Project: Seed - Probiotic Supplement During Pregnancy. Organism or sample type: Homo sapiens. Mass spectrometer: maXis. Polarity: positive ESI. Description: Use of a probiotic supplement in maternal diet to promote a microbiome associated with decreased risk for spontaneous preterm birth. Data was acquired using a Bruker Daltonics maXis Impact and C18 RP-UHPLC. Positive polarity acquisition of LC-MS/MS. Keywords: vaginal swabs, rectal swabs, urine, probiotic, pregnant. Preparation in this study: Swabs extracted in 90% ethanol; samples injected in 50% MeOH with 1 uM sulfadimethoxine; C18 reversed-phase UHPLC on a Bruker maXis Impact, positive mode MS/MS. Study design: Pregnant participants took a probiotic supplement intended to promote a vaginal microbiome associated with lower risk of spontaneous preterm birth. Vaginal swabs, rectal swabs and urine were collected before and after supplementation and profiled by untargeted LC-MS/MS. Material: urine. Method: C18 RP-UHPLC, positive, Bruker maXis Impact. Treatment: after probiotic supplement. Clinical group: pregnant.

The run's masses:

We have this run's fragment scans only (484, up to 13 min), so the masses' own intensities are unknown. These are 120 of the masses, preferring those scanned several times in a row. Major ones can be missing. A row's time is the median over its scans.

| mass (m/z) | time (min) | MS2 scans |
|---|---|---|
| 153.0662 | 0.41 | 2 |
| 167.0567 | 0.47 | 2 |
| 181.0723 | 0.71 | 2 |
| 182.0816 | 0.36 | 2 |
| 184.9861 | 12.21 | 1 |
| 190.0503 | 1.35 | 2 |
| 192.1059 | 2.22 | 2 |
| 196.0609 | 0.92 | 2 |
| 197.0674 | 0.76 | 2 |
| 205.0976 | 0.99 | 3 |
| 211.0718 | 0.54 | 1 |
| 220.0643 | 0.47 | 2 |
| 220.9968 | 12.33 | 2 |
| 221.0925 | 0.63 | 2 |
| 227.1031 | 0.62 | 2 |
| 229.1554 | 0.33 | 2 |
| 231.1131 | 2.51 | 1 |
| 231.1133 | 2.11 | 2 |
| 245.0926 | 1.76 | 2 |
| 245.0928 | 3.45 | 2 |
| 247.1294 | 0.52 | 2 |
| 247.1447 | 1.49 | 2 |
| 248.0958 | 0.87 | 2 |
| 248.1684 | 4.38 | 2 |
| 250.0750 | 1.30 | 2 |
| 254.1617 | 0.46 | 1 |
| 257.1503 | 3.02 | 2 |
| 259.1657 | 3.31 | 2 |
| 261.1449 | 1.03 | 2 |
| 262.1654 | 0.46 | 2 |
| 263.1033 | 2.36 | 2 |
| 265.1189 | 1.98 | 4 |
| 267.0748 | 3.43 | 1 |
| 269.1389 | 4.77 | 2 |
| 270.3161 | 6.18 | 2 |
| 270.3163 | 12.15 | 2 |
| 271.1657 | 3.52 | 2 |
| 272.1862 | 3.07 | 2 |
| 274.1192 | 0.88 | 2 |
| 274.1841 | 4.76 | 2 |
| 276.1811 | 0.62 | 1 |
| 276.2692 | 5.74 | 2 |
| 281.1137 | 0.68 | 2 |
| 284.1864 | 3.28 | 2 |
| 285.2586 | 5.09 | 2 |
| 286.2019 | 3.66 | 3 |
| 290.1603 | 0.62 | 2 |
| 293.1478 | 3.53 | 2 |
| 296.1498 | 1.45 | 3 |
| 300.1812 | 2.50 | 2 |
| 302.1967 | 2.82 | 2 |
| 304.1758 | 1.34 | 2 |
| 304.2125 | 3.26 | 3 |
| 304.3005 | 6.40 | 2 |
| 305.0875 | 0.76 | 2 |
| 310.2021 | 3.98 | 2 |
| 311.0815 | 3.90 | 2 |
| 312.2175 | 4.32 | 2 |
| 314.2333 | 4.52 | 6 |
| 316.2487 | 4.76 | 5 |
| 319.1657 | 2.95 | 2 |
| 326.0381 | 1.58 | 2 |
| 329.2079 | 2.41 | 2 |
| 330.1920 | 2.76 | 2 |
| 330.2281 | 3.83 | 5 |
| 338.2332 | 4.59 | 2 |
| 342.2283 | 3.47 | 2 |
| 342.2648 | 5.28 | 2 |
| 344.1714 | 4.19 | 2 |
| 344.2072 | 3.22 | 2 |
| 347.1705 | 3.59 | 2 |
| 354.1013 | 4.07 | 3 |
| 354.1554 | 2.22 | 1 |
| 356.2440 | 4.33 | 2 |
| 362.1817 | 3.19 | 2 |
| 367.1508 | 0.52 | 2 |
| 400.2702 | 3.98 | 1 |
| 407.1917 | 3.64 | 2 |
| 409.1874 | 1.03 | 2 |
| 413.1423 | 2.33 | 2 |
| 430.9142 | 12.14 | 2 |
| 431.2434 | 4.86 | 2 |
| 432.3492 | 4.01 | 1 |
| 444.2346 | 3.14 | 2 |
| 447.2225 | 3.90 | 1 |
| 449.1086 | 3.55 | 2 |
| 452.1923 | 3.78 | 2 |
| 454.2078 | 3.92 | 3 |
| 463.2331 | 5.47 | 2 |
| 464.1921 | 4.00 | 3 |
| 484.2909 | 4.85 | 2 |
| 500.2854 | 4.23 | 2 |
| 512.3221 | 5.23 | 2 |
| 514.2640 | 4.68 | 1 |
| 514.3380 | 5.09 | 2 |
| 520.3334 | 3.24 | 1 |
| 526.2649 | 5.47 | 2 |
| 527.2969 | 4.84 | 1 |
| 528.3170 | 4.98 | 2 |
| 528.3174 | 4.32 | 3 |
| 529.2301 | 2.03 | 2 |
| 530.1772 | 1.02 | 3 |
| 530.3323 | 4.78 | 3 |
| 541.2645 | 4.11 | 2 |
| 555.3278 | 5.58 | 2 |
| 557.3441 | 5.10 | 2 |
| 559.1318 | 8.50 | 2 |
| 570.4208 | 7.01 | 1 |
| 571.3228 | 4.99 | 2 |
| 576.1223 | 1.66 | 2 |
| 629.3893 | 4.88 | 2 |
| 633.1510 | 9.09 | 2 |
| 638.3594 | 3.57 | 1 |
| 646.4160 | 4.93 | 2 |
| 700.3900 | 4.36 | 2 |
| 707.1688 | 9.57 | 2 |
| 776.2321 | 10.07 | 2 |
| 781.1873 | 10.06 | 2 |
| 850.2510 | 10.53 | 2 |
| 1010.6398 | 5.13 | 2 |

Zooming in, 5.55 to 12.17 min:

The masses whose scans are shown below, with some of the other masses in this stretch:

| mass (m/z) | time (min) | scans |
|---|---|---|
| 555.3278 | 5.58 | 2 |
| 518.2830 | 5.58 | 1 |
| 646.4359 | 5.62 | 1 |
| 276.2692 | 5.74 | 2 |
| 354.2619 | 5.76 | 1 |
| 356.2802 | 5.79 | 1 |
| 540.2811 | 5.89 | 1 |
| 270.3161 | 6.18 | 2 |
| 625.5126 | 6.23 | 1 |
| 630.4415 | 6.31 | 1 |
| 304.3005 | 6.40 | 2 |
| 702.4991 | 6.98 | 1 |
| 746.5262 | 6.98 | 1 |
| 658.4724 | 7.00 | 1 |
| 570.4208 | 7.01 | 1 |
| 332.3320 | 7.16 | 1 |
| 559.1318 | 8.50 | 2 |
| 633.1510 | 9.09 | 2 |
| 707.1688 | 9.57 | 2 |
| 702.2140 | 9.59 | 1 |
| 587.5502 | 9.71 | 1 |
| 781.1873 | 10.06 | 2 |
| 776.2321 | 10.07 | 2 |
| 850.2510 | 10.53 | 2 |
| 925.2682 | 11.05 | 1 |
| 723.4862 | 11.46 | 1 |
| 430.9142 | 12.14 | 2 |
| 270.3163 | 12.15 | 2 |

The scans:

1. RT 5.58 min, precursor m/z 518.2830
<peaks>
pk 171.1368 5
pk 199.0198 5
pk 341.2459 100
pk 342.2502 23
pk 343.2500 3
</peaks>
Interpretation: Formula: undetermined. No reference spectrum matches.

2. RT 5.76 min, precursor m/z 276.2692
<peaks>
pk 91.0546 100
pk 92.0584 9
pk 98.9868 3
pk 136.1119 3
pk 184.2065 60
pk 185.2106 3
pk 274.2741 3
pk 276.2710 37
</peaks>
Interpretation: Assigned ions: 184.2065 C12H26N+, 91.0546 C7H7+. The ion is C19H34N+. Class: Benzene and substituted derivatives.

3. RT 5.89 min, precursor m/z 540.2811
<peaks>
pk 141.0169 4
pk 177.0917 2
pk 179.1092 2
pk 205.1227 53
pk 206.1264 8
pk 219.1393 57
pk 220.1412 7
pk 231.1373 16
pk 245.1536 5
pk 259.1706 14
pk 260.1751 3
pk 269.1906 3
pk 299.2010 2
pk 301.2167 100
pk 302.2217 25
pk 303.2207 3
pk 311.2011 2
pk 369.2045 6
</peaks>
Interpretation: Assigned ions: 301.2167 C20H29O2+, 219.1393 C14H19O2+. C27H42NO10+; most likely C27H38O10 as [M+NH4]+. No structure assigned. Class: Prenol lipids.

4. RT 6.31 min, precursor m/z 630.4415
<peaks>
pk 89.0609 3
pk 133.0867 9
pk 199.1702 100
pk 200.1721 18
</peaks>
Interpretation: Fragments: 199.1702 C12H23O2+, 133.0867 C6H13O3+. [M+NH4]+ of C30H60O12, probably CCCCCCCCCC(=O)OCCOCCOCCOCCOCCOCCOCCOCCOCCOCCO. Class: Fatty Acyls.
Structure candidates for C30H60O12 [M+NH4]+, most likely first: CCCCCCCCCC(=O)OCCOCCOCCOCCOCCOCCOCCOCCOCCOCCO: 74%; something else: 26%

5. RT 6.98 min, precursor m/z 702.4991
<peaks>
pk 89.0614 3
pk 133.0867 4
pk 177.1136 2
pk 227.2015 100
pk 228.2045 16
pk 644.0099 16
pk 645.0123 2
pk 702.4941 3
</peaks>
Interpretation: Peaks explained: 227.2015 C14H27O2+, 133.0867 C6H13O3+. [M+NH4]+ of C34H68O13; probably CCCCCCCCCCCC(=O)OCCOCCOCCOCCOCCOCCOCCOCCOCCOCCOCCO or a near isomer. Class: Fatty Acyls.

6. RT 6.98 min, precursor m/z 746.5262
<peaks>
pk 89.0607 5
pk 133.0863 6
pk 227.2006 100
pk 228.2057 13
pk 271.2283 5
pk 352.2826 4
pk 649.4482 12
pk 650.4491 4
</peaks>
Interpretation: [M+NH4]+ of C36H72O14; probably CCCCCCCCCCCC(=O)OCCOCCOCCOCCOCCOCCOCCOCCOCCOCCOCCOCCO or a near isomer. Class: Fatty Acyls.

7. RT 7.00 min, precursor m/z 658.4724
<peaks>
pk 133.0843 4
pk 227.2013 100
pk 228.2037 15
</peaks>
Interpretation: [M+NH4]+ of C32H64O12; probably CCCCCCCCCCCC(=O)OCCOCCOCCOCCOCCOCCOCCOCCOCCOCCO or a near isomer. Class: Fatty Acyls.

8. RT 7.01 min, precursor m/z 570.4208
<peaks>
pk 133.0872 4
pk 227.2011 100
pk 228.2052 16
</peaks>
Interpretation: Peaks explained: 227.2011 C14H27O2+, 133.0872 C6H13O3+. [M+NH4]+ of C28H56O10; probably CCCCCCCCCCCC(=O)OCCOCCOCCOCCOCCOCCOCCOCCO or a near isomer. Class: Fatty Acyls.

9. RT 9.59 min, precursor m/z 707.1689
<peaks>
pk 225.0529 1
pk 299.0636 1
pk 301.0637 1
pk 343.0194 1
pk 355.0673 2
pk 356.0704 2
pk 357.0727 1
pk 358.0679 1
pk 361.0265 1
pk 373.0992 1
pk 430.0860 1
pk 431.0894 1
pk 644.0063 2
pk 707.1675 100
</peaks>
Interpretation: Likely siloxane background ion. A better scan would help confirm this.

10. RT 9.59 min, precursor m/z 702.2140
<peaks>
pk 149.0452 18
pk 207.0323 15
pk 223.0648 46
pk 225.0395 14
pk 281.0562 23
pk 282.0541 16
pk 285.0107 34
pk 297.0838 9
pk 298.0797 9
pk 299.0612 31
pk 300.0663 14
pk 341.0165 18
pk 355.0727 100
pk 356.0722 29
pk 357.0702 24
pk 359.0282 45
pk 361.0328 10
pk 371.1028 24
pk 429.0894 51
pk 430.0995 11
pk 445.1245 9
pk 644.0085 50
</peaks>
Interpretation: Likely siloxane background ion.

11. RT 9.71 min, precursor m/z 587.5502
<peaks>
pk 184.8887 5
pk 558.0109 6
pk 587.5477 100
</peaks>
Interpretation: The ion is C36H72N2NaO2+. Another ion of the same compound would help confirm this.

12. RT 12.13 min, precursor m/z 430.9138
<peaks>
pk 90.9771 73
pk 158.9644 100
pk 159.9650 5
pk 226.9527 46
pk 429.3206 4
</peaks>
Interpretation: Likely salt cluster ion.

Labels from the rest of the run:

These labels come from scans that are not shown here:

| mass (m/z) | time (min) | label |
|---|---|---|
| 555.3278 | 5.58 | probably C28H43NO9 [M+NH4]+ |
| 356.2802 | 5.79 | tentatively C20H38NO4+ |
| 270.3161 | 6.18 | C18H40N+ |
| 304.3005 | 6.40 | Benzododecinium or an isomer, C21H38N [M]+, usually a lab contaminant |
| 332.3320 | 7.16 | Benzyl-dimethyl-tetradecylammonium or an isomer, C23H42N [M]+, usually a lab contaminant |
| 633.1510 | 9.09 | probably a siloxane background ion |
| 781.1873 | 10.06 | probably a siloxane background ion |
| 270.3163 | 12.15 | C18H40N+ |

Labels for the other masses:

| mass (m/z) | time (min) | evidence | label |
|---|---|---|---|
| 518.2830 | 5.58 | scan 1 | unknown |
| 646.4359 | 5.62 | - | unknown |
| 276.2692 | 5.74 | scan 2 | C19H34N+ |
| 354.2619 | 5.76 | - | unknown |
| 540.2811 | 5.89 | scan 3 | probably C27H38O10 [M+NH4]+ |
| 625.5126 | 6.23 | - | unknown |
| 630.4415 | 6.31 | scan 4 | likely CCCCCCCCCC(=O)OCCOCCOCCOCCOCCOCCOCCOCCOCCOCCO, C30H60O12 [M+NH4]+, usually a lab contaminant |
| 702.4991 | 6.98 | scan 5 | likely CCCCCCCCCCCC(=O)OCCOCCOCCOCCOCCOCCOCCOCCOCCOCCOCCO or an isomer, C34H68O13 [M+NH4]+, usually a lab contaminant |
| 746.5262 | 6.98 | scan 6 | likely CCCCCCCCCCCC(=O)OCCOCCOCCOCCOCCOCCOCCOCCOCCOCCOCCOCCO or an isomer, C36H72O14 [M+NH4]+, usually a lab contaminant |
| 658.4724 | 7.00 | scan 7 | likely CCCCCCCCCCCC(=O)OCCOCCOCCOCCOCCOCCOCCOCCOCCOCCO or an isomer, C32H64O12 [M+NH4]+, usually a lab contaminant |
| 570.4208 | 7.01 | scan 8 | likely CCCCCCCCCCCC(=O)OCCOCCOCCOCCOCCOCCOCCOCCO or an isomer, C28H56O10 [M+NH4]+, usually a lab contaminant |
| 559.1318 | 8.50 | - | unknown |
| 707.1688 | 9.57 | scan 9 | probably a siloxane background ion |
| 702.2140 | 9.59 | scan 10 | probably a siloxane background ion |
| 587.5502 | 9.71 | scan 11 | probably C36H72N2NaO2+ |
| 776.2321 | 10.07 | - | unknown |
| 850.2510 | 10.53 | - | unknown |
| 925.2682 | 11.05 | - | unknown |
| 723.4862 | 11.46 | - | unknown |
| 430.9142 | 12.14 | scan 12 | probably a salt cluster ion |